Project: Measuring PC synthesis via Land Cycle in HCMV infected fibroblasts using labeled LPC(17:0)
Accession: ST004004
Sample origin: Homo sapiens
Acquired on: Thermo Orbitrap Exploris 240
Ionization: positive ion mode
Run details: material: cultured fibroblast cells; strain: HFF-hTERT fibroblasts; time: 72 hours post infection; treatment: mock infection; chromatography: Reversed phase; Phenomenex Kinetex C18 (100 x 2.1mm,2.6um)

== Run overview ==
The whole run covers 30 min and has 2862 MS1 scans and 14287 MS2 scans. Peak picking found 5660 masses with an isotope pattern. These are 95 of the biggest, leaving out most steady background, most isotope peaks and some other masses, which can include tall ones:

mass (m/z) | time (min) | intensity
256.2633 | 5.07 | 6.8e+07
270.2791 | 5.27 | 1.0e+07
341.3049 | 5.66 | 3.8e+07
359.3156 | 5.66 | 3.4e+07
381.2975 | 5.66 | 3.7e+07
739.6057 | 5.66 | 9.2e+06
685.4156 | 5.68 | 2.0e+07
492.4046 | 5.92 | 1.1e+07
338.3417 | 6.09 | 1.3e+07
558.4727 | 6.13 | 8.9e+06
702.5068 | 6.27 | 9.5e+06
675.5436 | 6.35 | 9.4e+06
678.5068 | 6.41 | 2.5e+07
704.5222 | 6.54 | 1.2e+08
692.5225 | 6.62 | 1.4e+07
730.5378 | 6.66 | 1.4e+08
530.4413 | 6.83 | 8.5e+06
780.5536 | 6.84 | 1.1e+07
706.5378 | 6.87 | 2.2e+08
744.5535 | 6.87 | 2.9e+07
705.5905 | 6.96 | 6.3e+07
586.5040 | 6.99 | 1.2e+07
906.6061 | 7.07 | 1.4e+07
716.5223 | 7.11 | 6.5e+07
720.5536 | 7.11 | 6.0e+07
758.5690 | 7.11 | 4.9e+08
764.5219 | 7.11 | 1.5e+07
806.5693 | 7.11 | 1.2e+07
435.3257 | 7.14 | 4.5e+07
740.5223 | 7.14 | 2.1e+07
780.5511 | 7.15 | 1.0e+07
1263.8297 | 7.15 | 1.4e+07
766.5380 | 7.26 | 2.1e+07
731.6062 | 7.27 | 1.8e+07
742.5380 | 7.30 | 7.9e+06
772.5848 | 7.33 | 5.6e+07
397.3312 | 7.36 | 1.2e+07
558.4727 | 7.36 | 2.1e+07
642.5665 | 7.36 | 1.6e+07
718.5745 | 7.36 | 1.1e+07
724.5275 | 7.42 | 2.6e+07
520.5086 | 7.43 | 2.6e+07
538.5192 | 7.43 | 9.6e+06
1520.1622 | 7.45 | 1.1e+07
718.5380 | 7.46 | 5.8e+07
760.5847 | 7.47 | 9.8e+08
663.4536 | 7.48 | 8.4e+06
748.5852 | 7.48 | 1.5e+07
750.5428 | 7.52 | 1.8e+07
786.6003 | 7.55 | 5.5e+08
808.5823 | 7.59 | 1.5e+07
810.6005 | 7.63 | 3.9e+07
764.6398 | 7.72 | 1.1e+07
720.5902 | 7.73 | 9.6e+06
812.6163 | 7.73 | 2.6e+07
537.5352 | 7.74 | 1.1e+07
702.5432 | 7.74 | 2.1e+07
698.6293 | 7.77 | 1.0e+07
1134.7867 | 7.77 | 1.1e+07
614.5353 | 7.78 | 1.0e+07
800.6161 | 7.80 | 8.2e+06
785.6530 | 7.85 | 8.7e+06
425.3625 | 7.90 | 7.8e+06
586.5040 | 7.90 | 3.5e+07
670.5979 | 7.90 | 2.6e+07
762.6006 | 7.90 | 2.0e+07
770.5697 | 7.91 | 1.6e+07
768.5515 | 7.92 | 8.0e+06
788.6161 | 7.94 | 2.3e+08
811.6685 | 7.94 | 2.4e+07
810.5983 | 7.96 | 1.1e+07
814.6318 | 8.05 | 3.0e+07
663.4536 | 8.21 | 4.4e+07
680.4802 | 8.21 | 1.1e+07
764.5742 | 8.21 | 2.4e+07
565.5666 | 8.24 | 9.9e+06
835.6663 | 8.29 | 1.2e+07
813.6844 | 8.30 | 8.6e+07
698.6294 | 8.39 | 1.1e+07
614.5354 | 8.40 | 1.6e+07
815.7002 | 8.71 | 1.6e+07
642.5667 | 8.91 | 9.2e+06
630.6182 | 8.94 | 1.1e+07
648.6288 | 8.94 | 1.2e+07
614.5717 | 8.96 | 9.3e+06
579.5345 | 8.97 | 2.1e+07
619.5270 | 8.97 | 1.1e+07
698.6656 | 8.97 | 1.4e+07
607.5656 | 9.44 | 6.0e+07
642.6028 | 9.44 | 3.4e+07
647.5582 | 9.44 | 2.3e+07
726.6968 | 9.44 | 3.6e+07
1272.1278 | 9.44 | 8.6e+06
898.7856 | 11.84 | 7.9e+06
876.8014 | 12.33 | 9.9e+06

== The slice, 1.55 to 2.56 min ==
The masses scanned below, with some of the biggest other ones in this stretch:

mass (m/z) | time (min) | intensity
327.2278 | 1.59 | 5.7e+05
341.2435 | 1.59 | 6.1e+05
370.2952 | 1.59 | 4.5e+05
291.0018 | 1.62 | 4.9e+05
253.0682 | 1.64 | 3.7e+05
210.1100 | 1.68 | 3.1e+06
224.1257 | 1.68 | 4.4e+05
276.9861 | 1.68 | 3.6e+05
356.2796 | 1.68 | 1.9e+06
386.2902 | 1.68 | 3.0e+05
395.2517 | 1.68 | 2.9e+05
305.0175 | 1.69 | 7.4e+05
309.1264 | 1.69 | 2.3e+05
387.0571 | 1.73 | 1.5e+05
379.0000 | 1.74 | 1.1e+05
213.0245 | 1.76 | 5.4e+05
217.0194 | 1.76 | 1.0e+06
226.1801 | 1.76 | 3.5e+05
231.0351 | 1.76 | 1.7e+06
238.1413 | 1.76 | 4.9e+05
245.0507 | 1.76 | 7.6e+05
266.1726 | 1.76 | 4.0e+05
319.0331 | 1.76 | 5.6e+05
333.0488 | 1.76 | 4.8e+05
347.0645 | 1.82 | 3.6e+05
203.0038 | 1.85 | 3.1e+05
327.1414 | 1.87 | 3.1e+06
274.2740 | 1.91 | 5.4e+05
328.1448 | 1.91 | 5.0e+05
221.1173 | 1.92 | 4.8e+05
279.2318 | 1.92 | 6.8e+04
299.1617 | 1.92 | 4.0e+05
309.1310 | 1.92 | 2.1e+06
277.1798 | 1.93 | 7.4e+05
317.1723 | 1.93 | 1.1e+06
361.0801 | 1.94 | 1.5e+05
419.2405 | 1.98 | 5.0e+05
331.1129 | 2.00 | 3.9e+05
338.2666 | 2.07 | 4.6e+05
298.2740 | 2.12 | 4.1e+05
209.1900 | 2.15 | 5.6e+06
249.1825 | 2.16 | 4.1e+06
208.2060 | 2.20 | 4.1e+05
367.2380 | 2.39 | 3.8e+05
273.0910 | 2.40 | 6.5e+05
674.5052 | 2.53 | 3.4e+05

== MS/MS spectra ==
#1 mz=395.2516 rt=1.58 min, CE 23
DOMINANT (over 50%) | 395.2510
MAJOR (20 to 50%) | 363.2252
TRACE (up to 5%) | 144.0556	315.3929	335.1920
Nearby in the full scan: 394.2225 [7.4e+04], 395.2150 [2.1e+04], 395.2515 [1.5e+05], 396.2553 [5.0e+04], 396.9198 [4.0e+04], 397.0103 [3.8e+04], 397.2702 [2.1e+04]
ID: Ion formula C19H36N2NaO5+; adduct and structure open. A better scan would help confirm this.
Peaks: 395.2510: C19H36N2NaO5+ precursor; 363.2252: C18H32N2NaO4+ loss of CH4O

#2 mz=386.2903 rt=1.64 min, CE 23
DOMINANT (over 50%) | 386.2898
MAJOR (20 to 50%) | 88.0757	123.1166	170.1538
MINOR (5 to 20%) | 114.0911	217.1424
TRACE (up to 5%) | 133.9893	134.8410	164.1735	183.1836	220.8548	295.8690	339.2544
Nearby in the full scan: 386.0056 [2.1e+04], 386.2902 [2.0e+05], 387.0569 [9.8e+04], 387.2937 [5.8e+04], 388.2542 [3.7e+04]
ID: Best ion formula, uncertain: C21H40NO5+.
Peaks: 386.2898: C21H40NO5+ precursor; 217.1424: C11H21O4+; 170.1538: C10H20NO+; 123.1166: C9H15+; 114.0911: C6H12NO+; 88.0757: C4H10NO+
Chance of each structure for C21H39NO5 [M+H]+: COC(=O)CCCCCCCCC(=O)OC1CC(C)(C)N(OC)C(C)(C)C1 (0.18); something else (0.82)

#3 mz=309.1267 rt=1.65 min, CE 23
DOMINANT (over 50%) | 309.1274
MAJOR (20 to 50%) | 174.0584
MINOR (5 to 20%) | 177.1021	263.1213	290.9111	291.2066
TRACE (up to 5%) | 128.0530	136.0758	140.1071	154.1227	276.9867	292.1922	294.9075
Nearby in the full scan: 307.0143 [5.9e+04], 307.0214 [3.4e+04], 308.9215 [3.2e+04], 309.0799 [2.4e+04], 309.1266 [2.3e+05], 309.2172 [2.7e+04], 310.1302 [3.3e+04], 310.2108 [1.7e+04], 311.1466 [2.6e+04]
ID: Ion formula C15H21N2O3S+; adduct and structure open.
Peaks: 309.1274: C15H21N2O3S+ precursor; 263.1213: C14H19N2OS+ loss of CH2O2; 177.1021: C10H13N2O+; 174.0584: C7H12NO2S+; 154.1227: C9H16NO+; 140.1071: C8H14NO+; 136.0758: C8H10NO+; 128.0530: C6H10NS+

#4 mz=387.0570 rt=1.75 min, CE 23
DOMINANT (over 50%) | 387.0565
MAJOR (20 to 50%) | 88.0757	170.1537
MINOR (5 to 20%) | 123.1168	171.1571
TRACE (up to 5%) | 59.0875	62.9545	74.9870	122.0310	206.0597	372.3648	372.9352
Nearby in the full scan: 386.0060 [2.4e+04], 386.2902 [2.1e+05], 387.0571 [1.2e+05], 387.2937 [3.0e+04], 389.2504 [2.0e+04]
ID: Formula: undetermined. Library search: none.

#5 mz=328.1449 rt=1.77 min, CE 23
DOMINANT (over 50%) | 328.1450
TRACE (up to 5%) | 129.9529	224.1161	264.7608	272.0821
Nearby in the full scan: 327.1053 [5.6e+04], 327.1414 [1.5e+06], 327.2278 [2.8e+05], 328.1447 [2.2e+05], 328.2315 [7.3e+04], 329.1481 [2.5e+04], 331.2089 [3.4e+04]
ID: Ion formula C14H24NaO7+; adduct and structure open. The selected precursor is its M+1 isotope peak.

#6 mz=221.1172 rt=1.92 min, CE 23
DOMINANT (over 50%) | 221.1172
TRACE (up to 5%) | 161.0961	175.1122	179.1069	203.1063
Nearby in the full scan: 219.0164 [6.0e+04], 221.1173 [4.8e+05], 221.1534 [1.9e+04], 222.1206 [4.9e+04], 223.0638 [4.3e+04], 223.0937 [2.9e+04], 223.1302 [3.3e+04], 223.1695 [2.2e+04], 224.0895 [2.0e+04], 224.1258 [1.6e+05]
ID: Ion formula C13H17O3+; adduct and structure open.
Peaks: 221.1172: C13H17O3+ precursor; 203.1063: C13H15O2+ loss of H2O; 179.1069: C11H15O2+ loss of C2H2O; 175.1122: C12H15O+ loss of CH2O2; 161.0961: C11H13O+ loss of C2H4O2

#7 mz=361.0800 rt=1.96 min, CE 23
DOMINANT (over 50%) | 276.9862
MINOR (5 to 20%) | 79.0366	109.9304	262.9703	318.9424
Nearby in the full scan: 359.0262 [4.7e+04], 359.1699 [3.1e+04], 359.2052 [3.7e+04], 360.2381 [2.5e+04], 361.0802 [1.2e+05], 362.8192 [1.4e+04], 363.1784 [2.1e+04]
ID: Candidate ion formulas, none certain: C19H22BrO2+, score 0.23. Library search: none.

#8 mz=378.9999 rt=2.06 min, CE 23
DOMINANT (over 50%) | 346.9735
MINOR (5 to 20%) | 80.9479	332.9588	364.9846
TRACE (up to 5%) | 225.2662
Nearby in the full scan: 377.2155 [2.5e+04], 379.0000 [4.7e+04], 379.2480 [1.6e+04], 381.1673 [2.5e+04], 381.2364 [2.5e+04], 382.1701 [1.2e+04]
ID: Likely inorganic or metal-containing ion.

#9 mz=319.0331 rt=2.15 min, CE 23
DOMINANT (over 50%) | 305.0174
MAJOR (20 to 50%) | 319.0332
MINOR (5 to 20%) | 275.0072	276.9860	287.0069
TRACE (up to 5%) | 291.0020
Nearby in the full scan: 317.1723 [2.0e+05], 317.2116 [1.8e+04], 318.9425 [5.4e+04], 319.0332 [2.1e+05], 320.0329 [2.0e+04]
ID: Candidate ion formulas, none certain: C8H15O11S+, score 0.48; C16H16BrO2+, score 0.13. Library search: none.

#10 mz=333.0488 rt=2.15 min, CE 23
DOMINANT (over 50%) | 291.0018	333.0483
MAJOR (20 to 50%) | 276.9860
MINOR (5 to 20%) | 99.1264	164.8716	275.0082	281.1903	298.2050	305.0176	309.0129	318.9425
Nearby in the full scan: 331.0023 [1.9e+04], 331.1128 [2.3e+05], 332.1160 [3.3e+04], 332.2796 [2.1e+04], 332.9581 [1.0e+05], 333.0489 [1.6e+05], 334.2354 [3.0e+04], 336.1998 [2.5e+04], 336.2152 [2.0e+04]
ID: Neutral losses: C2H4 to 305.0176, C3H6 to 291.0018, C4H8 to 276.9860. Formula: undetermined. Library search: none.

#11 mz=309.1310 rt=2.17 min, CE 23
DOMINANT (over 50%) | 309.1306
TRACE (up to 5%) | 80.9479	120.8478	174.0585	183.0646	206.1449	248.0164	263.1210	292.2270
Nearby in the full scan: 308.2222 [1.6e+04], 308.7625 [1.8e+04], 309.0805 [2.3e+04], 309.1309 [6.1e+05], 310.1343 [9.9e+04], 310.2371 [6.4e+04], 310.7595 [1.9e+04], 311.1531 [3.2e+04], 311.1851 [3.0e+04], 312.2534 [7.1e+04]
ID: Best ion formula, uncertain: C14H22NaO6+. May be an in-source fragment.

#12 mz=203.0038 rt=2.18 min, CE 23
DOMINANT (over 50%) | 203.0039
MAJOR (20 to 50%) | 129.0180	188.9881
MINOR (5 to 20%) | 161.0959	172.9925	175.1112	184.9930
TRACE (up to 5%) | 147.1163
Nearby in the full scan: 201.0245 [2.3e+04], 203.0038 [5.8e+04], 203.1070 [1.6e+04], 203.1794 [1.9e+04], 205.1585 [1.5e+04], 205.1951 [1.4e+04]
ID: Neutral losses: H2O to 184.9930, CH2O to 172.9925. Formula: undetermined. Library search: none.

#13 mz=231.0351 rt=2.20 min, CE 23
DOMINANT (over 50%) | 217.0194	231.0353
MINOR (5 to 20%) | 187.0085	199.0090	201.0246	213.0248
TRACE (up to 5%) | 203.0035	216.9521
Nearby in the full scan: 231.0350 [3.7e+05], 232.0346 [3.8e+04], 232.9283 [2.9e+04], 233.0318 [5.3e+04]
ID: Likely metal adduct ion.

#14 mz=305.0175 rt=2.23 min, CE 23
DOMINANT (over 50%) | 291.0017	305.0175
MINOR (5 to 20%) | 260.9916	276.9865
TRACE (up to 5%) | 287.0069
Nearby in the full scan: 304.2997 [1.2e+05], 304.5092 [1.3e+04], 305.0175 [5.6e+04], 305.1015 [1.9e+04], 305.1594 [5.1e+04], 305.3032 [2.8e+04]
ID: Likely metal adduct ion. The spectrum may be mixed.

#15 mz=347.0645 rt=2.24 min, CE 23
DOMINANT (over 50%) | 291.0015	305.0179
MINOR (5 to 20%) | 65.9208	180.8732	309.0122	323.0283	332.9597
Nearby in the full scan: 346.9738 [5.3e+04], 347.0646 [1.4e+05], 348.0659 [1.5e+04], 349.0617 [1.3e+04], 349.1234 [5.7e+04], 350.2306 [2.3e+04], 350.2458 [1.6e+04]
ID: Neutral losses: C3H6 to 305.0179, C4H8 to 291.0015. Candidate ion formulas, none certain: C18H20BrO2+, score 0.10. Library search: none.

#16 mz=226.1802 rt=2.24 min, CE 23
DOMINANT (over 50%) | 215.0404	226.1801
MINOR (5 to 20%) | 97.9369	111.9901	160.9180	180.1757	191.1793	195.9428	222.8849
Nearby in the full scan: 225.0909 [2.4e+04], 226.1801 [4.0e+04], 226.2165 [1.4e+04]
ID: Best ion formula, uncertain: C13H24NO2+. A better scan would help confirm this.

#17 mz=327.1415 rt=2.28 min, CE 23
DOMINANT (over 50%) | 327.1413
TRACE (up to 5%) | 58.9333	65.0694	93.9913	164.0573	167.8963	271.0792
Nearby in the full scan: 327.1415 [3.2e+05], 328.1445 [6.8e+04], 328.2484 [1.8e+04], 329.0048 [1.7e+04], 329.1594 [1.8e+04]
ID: Best ion formula, uncertain: C14H24NaO7+. A better scan would help confirm this.

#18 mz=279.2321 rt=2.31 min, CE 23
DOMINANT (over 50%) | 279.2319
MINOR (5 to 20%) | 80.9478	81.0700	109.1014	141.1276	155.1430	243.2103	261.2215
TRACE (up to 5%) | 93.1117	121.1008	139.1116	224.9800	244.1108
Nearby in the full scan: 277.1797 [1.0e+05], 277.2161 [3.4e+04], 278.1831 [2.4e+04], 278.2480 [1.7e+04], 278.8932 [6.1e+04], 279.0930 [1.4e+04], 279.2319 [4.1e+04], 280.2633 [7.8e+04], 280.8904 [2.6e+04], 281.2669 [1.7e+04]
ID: Ion formula C18H31O2+; adduct and structure open. The spectrum may be mixed.
Peaks: 279.2319: C18H31O2+ precursor; 261.2215: C18H29O+ loss of H2O; 243.2103: C18H27+ loss of 2 H2O; 155.1430: C10H19O+; 141.1276: C9H17O+; 139.1116: C9H15O+; 121.1008: C9H13+; 109.1014: C8H13+; 81.0700: C6H9+

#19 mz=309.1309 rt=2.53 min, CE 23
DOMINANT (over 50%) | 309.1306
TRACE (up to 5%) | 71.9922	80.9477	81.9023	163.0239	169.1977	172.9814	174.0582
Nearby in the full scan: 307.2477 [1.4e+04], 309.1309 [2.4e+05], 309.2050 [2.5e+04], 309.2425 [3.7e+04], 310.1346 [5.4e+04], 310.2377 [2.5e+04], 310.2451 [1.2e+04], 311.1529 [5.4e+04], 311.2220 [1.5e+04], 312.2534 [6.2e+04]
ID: Best ion formula, uncertain: C14H22NaO6+. Another ion of the same compound would help confirm this.

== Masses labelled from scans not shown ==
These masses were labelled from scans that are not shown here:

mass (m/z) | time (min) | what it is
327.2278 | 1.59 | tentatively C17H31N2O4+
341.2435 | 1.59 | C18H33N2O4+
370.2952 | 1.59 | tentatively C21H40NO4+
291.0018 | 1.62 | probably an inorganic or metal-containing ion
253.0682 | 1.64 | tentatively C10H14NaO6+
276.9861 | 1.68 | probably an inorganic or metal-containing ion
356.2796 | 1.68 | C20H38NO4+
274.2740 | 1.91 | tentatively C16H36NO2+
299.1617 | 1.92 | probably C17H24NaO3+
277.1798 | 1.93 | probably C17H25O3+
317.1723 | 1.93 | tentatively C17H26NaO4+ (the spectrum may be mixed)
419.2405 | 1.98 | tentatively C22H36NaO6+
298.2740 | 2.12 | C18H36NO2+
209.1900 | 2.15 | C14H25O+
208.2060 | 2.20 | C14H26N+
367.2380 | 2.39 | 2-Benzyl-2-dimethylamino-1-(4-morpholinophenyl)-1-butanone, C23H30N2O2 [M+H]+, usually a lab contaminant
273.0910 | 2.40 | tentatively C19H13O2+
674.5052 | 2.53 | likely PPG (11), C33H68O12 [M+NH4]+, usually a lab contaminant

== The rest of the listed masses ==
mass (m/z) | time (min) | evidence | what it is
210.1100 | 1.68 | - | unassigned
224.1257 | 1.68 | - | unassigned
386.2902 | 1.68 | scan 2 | tentatively C21H40NO5+
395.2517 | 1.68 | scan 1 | probably C19H36N2NaO5+
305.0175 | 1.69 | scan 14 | probably a metal adduct ion
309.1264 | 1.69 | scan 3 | C15H21N2O3S+
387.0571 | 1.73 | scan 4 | unassigned
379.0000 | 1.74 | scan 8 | probably an inorganic or metal-containing ion
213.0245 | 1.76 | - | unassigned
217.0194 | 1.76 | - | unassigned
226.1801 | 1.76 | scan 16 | tentatively C13H24NO2+
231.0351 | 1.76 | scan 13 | probably a metal adduct ion
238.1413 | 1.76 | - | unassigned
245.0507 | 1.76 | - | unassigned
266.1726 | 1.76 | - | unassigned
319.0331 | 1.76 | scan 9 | unassigned
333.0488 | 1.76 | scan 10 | unassigned
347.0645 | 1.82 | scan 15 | unassigned
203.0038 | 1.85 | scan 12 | unassigned
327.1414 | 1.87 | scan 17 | tentatively C14H24NaO7+
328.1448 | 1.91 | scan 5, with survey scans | probably an isotope peak of 327.1414
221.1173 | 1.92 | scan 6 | C13H17O3+
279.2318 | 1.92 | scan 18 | C18H31O2+ (the spectrum may be mixed)
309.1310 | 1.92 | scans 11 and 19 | tentatively C14H22NaO6+
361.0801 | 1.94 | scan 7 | unassigned
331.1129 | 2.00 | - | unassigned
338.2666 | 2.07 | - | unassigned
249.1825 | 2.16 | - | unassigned